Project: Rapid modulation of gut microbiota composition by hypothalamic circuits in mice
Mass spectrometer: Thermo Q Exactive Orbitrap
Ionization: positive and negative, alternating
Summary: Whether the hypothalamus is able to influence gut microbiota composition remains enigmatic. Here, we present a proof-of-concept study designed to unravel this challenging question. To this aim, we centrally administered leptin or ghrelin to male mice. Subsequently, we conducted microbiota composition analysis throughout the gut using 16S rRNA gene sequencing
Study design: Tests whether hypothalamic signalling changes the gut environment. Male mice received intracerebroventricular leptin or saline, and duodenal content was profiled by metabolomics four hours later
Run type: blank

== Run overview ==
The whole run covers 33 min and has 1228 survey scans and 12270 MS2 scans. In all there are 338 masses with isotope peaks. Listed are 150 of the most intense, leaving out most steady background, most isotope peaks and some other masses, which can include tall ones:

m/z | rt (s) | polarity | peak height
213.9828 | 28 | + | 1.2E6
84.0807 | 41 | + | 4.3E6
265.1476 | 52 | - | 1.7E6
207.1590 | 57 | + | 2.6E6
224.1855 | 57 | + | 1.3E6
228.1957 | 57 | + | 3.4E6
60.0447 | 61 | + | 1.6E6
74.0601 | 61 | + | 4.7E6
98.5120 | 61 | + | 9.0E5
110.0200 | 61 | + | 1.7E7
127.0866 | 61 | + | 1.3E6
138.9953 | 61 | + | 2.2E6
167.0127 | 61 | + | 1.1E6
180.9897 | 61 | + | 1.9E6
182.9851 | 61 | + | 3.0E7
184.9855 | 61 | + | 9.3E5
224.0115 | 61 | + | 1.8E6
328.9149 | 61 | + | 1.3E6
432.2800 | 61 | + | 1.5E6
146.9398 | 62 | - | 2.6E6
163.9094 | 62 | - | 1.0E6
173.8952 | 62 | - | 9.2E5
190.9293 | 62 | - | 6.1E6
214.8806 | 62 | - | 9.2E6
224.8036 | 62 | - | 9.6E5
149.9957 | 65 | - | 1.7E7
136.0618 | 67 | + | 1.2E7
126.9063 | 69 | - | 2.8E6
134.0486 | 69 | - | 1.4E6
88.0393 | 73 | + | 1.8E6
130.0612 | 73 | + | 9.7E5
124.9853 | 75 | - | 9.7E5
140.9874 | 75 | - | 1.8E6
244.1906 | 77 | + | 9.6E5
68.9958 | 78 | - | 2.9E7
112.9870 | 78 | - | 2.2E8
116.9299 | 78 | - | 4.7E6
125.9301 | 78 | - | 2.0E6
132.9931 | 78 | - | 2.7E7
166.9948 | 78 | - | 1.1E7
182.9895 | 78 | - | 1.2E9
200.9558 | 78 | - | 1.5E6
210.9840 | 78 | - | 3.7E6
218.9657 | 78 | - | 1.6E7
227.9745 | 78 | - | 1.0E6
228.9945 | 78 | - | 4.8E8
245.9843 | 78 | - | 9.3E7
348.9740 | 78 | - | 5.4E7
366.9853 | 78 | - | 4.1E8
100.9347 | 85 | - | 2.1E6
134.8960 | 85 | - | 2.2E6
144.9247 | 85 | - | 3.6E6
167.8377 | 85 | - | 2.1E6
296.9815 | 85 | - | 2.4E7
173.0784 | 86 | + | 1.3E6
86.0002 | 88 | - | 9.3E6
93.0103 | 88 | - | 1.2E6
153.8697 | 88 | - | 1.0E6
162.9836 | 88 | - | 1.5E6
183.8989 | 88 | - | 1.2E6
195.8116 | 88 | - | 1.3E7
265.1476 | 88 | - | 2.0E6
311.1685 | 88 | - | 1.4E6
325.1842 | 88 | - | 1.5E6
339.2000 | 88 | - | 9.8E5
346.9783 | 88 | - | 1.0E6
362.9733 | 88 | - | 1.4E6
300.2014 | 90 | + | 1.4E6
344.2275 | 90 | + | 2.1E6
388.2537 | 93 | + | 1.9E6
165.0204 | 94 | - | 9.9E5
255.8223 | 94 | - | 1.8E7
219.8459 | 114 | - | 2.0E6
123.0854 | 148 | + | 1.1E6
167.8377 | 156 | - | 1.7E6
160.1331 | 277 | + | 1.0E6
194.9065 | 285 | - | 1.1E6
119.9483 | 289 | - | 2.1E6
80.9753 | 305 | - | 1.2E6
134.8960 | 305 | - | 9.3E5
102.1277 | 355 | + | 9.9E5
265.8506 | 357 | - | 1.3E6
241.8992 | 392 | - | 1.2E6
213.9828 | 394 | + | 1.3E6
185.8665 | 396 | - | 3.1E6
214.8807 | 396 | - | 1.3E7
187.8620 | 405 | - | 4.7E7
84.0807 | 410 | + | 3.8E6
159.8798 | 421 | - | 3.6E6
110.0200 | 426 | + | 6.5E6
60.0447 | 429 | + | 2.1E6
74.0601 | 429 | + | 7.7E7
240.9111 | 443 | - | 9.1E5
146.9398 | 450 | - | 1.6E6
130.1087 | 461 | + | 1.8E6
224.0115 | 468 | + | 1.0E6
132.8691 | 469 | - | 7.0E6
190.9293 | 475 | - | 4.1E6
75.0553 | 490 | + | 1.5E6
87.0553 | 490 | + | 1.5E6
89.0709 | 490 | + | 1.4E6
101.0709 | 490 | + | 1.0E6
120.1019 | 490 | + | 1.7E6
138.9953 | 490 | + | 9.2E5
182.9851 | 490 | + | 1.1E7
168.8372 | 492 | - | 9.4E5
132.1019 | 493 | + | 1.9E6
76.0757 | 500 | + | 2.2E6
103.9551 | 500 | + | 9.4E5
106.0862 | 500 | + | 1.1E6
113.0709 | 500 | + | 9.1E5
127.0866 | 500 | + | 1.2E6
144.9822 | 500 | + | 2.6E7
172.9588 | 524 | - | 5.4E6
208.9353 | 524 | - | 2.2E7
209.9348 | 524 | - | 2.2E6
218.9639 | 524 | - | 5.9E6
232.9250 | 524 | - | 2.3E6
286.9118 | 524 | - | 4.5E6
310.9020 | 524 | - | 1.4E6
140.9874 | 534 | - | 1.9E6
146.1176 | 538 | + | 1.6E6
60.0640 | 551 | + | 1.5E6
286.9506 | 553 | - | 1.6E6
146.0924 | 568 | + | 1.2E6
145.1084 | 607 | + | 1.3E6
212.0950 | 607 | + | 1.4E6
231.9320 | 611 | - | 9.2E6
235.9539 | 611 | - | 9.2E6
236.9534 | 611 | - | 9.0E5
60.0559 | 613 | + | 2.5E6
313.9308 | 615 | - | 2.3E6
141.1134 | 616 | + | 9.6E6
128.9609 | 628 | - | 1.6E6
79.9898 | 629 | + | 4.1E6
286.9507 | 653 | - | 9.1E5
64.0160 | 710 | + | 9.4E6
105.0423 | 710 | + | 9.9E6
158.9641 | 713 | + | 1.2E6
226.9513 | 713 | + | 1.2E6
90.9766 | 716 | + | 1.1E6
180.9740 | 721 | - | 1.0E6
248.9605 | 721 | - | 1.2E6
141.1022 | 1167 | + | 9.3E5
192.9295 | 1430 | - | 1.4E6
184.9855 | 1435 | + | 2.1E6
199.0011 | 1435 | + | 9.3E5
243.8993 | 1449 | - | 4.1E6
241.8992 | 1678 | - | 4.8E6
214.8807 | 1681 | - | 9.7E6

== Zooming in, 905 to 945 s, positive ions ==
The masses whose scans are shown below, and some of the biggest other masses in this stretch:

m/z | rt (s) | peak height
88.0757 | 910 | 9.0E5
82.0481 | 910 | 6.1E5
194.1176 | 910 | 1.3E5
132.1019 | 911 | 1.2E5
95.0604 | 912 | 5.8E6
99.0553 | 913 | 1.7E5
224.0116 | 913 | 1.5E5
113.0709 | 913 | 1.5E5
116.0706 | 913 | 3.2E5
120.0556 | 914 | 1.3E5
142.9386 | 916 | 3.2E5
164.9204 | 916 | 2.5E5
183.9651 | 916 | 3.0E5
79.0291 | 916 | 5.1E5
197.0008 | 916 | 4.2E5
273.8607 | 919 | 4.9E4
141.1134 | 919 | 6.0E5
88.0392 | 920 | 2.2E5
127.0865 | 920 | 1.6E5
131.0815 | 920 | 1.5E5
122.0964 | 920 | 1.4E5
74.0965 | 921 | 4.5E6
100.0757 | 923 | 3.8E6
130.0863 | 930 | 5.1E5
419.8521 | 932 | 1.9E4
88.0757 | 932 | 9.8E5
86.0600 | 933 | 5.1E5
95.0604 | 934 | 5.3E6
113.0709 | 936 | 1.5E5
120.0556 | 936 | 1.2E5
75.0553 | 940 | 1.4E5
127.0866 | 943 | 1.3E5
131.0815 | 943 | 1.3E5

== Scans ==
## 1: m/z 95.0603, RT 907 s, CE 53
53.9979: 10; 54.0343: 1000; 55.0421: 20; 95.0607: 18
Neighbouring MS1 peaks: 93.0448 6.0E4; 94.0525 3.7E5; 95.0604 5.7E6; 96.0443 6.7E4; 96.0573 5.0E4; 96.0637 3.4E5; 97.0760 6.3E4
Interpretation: Composition C5H7N2+; not identified further. Confidence 1.00.
Peak assignments: 95.0607 = precursor; 54.0343 = C3H4N+ (C2H3N lost)

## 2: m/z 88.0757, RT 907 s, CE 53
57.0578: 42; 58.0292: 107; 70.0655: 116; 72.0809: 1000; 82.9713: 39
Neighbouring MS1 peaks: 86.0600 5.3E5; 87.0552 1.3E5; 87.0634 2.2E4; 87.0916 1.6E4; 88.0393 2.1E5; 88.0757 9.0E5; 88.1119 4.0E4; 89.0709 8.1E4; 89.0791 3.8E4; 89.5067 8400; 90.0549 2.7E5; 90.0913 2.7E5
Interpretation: Likely formula C4H9NO ([M+H]+, ion C4H10NO+).

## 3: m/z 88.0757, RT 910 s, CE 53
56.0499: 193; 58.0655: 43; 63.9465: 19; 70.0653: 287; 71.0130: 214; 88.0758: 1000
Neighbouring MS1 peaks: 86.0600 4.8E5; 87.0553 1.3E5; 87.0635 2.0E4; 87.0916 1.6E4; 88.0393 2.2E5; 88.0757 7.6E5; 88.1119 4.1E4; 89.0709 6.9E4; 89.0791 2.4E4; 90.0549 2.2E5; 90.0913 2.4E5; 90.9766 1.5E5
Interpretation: Likely formula C4H9NO ([M+H]+, ion C4H10NO+). Confidence 0.94.
Peak assignments: 88.0758 = precursor; 70.0653 = C4H8N+ (H2O lost); 58.0655 = C3H8N+ (CH2O lost); 56.0499 = C3H6N+ (CH4O lost)
Possible structures for C4H9NO [M+H]+ (probability): 2-(1-Aziridinyl)ethanol, OCCN1CC1 0.23; Morpholine, C1COCCN1 0.06; butanal oxime, CCCC=NO 0.05; N-butan-2-ylidenehydroxylamine, CCC(C)=NO 0.04; 2-methylpropanal oxime, CC(C)C=NO 0.04; other 0.58

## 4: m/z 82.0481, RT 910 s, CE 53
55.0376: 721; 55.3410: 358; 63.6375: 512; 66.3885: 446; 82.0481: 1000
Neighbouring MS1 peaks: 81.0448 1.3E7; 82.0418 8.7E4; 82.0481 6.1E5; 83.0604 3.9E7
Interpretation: Composition C4H5N2+; not identified further. The selected precursor is its M+1 isotope peak.

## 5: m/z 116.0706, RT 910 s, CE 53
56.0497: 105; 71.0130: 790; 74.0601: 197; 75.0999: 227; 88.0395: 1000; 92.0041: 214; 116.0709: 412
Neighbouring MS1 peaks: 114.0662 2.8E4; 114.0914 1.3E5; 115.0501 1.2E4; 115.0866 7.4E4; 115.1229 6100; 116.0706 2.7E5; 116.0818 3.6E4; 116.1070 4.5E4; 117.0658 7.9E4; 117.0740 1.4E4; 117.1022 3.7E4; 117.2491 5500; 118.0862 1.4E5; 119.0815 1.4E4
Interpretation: Likely formula C5H9NO2 ([M+H]+, ion C5H10NO2+). Confidence 0.90.
Peak assignments: 116.0709 = precursor; 88.0395 = C3H6NO2+ (C2H4 lost); 74.0601 = C3H8NO+ (C2H2O lost); 71.0130 = C3H3O2+ (C2H7N lost); 56.0497 = C3H6N+ (C2H4O2 lost)
Possible structures for C5H9NO2 [M+H]+ (probability): 3-ethoxyprop-2-enamide, CCOC=CC(N)=O 0.12; other 0.88

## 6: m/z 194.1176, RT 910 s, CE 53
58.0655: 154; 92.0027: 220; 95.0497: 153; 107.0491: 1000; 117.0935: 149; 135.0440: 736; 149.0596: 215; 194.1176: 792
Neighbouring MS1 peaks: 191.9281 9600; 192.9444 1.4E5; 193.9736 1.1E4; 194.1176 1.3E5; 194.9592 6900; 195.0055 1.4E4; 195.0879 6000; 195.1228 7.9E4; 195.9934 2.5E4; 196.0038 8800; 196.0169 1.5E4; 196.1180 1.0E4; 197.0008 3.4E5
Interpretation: Neutral losses: C2H7N to 149.0596, C3H9N to 135.0440.

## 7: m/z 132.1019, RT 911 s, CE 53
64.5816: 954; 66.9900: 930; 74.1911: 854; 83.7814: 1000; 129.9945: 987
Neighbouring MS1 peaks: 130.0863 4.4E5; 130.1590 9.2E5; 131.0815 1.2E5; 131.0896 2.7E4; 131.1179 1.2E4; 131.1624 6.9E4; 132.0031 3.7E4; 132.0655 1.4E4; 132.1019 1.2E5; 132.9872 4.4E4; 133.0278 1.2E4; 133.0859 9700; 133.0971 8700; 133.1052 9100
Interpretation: Composition C6H14NO2+; not identified further. This scan alone may not settle the call. Some main peaks are unassigned, so the spectrum may be mixed.

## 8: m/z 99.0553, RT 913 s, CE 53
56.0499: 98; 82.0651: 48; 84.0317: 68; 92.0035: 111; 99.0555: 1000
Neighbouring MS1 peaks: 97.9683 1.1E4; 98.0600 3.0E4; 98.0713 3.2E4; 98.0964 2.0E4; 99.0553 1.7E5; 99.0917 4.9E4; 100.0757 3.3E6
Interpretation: Tentative composition C4H7N2O+. Confidence 0.85.
Peak assignments: 99.0555 = precursor; 56.0499 = C3H6N+ (HNCO lost)

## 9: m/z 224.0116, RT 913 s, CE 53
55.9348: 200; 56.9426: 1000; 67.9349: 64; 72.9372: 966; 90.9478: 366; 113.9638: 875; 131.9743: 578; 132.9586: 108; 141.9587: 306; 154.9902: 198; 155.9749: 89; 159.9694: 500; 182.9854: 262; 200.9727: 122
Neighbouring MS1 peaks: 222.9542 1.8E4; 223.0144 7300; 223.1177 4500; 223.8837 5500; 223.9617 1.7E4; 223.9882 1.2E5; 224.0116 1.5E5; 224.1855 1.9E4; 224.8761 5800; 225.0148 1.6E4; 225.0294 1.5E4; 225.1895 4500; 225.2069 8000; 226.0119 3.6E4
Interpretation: Likely inorganic or metal-containing ion. Confidence 0.80. The spectrum may be mixed.

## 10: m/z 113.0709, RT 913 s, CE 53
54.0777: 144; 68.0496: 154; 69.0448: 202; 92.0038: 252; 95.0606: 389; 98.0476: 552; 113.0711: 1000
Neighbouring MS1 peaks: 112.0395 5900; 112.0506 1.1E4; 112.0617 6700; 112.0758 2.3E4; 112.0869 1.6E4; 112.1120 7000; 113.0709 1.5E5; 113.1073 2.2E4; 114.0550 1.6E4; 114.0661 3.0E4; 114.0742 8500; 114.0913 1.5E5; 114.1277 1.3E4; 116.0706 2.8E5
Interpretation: Composition C5H9N2O+; not identified further. Confidence 0.99.
Peak assignments: 113.0711 = precursor; 95.0606 = C5H7N2+ (H2O lost); 69.0448 = C3H5N2+ (C2H4O lost); 68.0496 = C4H6N+ (CH3NO lost)

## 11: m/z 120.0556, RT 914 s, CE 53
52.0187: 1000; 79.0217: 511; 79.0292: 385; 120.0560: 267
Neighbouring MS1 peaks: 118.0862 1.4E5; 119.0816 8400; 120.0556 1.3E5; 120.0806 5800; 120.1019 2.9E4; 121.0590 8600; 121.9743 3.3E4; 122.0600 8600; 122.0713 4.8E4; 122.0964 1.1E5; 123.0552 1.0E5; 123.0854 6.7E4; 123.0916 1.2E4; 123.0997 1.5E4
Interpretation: Composition C6H6N3+; not identified further. Confidence 0.98.
Peak assignments: 120.0560 = precursor; 79.0292 = C4H3N2+ (C2H3N lost); 52.0187 = C3H2N+ (C3H4N2 lost)

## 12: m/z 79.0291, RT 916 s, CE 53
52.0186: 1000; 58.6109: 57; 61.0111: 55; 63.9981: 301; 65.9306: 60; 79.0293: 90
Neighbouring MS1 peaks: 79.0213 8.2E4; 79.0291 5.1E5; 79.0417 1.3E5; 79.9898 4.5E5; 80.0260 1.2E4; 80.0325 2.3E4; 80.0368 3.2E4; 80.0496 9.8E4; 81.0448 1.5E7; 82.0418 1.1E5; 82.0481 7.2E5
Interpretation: Likely formula C4H2N2 ([M+H]+, ion C4H3N2+). Confidence 0.97.
Peak assignments: 79.0293 = precursor; 52.0186 = C3H2N+ (HCN lost)
Possible structures for C4H2N2 [M+H]+ (probability): fumaronitrile, N#CC=CC#N 0.11; other 0.89

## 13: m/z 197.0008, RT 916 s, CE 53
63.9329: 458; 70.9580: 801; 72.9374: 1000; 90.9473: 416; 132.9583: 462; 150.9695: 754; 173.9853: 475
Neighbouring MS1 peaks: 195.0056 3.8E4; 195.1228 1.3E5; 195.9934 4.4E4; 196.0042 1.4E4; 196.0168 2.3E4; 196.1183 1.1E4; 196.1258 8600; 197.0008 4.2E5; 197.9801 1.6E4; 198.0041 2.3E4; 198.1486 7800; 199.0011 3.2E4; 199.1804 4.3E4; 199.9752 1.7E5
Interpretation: Likely inorganic or metal-containing ion. Confidence 0.80.

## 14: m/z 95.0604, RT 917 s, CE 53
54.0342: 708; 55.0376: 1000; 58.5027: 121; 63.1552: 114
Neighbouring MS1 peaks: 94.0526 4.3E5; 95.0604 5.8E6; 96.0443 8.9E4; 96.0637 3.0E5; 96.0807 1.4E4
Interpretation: Composition C5H7N2+; not identified further. Some main peaks are unassigned, so the spectrum may be mixed.

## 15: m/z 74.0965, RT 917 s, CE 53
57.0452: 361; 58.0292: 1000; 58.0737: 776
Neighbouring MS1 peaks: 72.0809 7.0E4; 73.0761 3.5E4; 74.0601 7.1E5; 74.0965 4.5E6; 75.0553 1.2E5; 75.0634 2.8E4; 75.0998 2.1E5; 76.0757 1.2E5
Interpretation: Tentative composition C4H12N+. Some main peaks are unassigned, so the spectrum may be mixed.

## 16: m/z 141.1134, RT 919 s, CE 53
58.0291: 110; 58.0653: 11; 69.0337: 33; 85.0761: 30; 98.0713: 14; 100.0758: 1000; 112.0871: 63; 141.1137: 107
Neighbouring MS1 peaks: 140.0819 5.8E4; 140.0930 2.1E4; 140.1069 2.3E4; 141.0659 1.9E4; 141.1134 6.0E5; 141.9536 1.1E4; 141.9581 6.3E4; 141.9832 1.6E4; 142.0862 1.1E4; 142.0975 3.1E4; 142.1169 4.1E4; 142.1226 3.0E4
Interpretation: Composition C6H13N4+; not identified further.

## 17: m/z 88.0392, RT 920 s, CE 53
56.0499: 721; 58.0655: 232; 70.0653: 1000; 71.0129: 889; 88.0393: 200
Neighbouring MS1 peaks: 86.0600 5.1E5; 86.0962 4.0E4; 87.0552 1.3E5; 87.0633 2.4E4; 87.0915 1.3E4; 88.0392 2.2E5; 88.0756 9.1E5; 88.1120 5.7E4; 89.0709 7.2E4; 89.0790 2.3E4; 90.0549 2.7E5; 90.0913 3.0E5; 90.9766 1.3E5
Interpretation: Composition C3H6NO2+; not identified further. The spectrum may be mixed.

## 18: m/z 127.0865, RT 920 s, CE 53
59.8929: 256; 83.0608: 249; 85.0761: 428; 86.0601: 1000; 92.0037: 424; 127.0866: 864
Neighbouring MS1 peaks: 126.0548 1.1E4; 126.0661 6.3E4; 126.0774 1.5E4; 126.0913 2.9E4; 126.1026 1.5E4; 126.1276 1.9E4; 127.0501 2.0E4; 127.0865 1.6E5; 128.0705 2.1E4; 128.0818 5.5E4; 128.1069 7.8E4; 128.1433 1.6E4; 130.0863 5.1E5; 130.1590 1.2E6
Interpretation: Composition C6H11N2O+; not identified further. Confidence 0.99.
Peak assignments: 127.0866 = precursor; 86.0601 = C4H8NO+ (C2H3N lost); 85.0761 = C4H9N2+ (C2H2O lost); 83.0608 = C4H7N2+ (C2H4O lost)

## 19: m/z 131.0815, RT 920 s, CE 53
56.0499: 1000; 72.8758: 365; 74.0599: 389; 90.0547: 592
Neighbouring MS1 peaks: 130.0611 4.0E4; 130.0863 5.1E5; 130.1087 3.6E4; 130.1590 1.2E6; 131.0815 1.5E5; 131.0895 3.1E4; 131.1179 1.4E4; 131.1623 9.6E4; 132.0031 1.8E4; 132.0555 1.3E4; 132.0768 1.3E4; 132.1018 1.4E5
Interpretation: Composition C5H11N2O2+; not identified further. Confidence 0.98.
Peak assignments: 90.0547 = C3H8NO2+ (C2H3N lost); 74.0599 = C3H8NO+ (C2H3NO lost); 56.0499 = C3H6N+ (C2H5NO2 lost)

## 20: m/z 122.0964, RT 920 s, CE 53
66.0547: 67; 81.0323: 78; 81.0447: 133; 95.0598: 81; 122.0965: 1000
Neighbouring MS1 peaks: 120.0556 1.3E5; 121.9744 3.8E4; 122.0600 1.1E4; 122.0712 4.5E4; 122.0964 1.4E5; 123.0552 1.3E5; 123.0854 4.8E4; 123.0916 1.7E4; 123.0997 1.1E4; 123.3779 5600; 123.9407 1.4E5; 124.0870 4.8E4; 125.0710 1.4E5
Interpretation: Composition C8H12N+; not identified further. This scan alone may not settle the call.

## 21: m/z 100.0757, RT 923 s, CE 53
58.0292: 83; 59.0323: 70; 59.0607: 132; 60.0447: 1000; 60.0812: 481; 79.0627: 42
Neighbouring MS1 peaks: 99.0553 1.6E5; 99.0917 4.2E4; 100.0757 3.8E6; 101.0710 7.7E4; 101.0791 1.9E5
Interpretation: Composition C5H10NO+; not identified further. Confidence 1.00.
Peak assignments: 60.0447 = C2H6NO+ (C3H4 lost); 58.0292 = C2H4NO+ (C3H6 lost)

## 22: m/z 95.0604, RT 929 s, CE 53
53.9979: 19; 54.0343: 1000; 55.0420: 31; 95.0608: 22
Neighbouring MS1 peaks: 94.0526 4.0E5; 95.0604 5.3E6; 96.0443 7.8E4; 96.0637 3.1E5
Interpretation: Composition C5H7N2+; not identified further. Confidence 1.00.
Peak assignments: 95.0608 = precursor; 54.0343 = C3H4N+ (C2H3N lost)

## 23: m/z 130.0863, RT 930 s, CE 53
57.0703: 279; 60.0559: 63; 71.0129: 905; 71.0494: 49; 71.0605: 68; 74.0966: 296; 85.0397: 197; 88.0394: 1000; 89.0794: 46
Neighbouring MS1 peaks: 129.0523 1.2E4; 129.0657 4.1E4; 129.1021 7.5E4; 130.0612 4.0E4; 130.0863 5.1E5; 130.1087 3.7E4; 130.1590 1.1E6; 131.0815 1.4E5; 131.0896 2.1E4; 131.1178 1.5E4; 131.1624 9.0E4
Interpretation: Likely formula C6H11NO2 ([M+H]+, ion C6H12NO2+). Confidence 0.94.
Peak assignments: 88.0394 = C3H6NO2+ (C3H6 lost); 74.0966 = C4H12N+ (C2O2 lost); 71.0494 = C4H7O+ (C2H5NO lost); 71.0129 = C3H3O2+ (C3H9N lost); 57.0703 = C4H9+ (C2H3NO2 lost)
Possible structures for C6H11NO2 [M+H]+ (probability): CC(C)NC(=O)C=CO (in silico) 0.09; 3-propoxyprop-2-enamide, CCCOC=CC(N)=O 0.03; 3-hydroxy-N-propylprop-2-enamide, CCCNC(=O)C=CO 0.03; other 0.85

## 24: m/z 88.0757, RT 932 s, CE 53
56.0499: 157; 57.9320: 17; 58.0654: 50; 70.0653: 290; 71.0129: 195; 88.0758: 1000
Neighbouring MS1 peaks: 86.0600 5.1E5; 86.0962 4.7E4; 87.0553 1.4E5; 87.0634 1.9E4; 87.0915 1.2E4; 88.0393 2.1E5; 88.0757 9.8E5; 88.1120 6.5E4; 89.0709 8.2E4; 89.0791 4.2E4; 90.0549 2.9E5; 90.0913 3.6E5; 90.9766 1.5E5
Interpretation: Likely formula C4H9NO ([M+H]+, ion C4H10NO+). Confidence 0.95.
Peak assignments: 88.0758 = precursor; 70.0653 = C4H8N+ (H2O lost); 58.0654 = C3H8N+ (CH2O lost); 56.0499 = C3H6N+ (CH4O lost)
Possible structures for C4H9NO [M+H]+ (probability): 2-(1-Aziridinyl)ethanol, OCCN1CC1 0.29; Morpholine, C1COCCN1 0.09; N-butan-2-ylidenehydroxylamine, CCC(C)=NO 0.08; butanal oxime, CCCC=NO 0.08; other 0.46

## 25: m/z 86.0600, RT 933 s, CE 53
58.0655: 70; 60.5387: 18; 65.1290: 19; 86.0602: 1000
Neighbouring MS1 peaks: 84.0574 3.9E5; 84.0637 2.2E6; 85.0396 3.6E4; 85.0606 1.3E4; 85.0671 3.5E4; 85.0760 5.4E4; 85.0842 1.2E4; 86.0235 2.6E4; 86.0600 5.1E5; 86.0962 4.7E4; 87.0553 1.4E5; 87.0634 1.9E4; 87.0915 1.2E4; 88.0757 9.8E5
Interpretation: Composition C4H8NO+; not identified further. This scan alone may not settle the call. Confidence 0.97.
Peak assignments: 86.0602 = precursor; 58.0655 = C3H8N+ (CO lost)
Possible structures for C4H7NO [M+H]+ (probability): 3-ethylaziridin-2-one, CCC1NC1=O 0.23; Methacrylamide, C=C(C)C(N)=O 0.10; 3,3-dimethylaziridin-2-one, CC1(C)NC1=O 0.07; 3-aminobut-3-en-2-one, C=C(N)C(C)=O 0.05; other 0.55

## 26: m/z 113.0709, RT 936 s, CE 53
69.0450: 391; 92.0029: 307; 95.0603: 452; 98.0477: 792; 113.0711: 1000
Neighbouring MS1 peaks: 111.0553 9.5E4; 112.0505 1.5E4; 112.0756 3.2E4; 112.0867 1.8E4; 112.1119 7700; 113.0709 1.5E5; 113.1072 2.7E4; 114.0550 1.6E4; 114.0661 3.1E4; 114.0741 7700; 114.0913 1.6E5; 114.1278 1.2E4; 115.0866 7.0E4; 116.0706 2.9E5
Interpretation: Composition C5H9N2O+; not identified further. Confidence 0.99.
Peak assignments: 113.0711 = precursor; 95.0603 = C5H7N2+ (H2O lost); 69.0450 = C3H5N2+ (C2H4O lost)

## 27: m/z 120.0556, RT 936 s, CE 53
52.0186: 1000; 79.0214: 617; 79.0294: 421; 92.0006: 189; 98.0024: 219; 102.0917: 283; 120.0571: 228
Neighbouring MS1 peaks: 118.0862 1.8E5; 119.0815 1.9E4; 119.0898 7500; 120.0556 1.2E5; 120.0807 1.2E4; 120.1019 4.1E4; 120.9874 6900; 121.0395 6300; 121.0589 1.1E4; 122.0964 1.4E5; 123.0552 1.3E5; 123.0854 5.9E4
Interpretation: Composition C6H6N3+; not identified further. Confidence 0.98.
Peak assignments: 120.0571 = precursor; 79.0294 = C4H3N2+ (C2H3N lost); 52.0186 = C3H2N+ (C3H4N2 lost)

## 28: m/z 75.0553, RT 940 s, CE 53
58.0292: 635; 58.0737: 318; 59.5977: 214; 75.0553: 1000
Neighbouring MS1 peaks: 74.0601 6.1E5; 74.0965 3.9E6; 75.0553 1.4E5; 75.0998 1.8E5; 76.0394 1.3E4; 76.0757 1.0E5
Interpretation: Likely formula C2H6N2O ([M+H]+, ion C2H7N2O+). Confidence 0.99. The spectrum may be mixed.
Peak assignments: 75.0553 = precursor; 58.0292 = C2H4NO+ (NH3 lost)
Possible structures for C2H6N2O [M+H]+ (probability): Glycinamide, NCC(N)=O 0.14; Methylurea, CNC(N)=O 0.14; Acethydrazide, CC(=O)NN 0.12; other 0.60

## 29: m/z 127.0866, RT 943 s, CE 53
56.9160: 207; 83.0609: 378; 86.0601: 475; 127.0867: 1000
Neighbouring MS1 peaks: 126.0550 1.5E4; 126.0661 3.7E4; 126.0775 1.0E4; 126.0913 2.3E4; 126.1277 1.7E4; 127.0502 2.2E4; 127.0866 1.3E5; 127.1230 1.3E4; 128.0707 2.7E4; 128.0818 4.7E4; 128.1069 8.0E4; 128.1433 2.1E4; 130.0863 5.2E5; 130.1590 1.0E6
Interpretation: Composition C6H11N2O+; not identified further. Confidence 0.99.
Peak assignments: 127.0867 = precursor; 86.0601 = C4H8NO+ (C2H3N lost); 83.0609 = C4H7N2+ (C2H4O lost)

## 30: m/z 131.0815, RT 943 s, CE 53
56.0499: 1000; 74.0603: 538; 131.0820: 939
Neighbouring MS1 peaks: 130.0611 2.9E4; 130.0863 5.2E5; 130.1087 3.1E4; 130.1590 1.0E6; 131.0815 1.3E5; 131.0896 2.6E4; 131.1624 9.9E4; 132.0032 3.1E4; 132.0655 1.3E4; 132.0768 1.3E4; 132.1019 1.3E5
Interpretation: Likely formula C5H10N2O2 ([M+H]+, ion C5H11N2O2+). Confidence 0.82. The spectrum may be mixed.
Peak assignments: 131.0820 = precursor; 74.0603 = C3H8NO+ (C2H3NO lost); 56.0499 = C3H6N+ (C2H5NO2 lost)

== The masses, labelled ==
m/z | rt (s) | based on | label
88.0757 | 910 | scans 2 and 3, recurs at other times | probably C4H9NO [M+H]+ (perhaps background, or a peak's tail)
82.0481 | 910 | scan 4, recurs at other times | perhaps an isotope peak of C4H5N2+ (perhaps background, or a peak's tail)
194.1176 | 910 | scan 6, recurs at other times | not assigned (perhaps background, or a peak's tail)
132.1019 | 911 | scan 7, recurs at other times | probably C6H14NO2+ (the spectrum may be mixed) (perhaps background, or a peak's tail)
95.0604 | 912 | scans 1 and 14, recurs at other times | C5H7N2+ (perhaps background, or a peak's tail)
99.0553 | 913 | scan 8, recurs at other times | tentatively C4H7N2O+ (perhaps background, or a peak's tail)
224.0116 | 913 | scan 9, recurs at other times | probably an inorganic or metal-containing ion (perhaps background, or a peak's tail)
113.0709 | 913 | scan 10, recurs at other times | C5H9N2O+ (perhaps background, or a peak's tail)
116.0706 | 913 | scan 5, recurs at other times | probably C5H9NO2 [M+H]+ (perhaps background, or a peak's tail)
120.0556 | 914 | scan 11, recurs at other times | C6H6N3+ (perhaps background, or a peak's tail)
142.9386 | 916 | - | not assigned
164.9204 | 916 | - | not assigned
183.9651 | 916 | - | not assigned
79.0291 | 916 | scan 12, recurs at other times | probably C4H2N2 [M+H]+ (perhaps background, or a peak's tail)
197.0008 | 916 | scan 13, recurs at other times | probably an inorganic or metal-containing ion (perhaps background, or a peak's tail)
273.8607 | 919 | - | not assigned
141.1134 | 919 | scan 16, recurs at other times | probably C6H13N4+ (perhaps background, or a peak's tail)
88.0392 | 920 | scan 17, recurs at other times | probably C3H6NO2+ (the spectrum may be mixed) (perhaps background, or a peak's tail)
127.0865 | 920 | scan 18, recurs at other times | C6H11N2O+ (perhaps background, or a peak's tail)
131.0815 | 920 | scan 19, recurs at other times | C5H11N2O2+ (perhaps background, or a peak's tail)
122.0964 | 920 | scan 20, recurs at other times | probably C8H12N+ (perhaps background, or a peak's tail)
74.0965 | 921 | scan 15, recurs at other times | tentatively C4H12N+ (the spectrum may be mixed) (perhaps background, or a peak's tail)
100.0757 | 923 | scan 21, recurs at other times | C5H10NO+ (perhaps background, or a peak's tail)
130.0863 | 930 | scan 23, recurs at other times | probably C6H11NO2 [M+H]+ (perhaps background, or a peak's tail)
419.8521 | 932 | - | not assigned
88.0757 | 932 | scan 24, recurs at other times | probably C4H9NO [M+H]+ (perhaps background, or a peak's tail)
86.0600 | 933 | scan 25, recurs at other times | probably C4H8NO+ (perhaps background, or a peak's tail)
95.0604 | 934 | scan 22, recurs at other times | C5H7N2+ (perhaps background, or a peak's tail)
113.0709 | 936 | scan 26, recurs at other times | C5H9N2O+ (perhaps background, or a peak's tail)
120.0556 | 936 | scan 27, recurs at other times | C6H6N3+ (perhaps background, or a peak's tail)
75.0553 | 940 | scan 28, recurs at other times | probably C2H6N2O [M+H]+ (the spectrum may be mixed) (perhaps background, or a peak's tail)
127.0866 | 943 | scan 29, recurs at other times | C6H11N2O+ (perhaps background, or a peak's tail)
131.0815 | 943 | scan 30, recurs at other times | probably C5H10N2O2 [M+H]+ (the spectrum may be mixed) (perhaps background, or a peak's tail)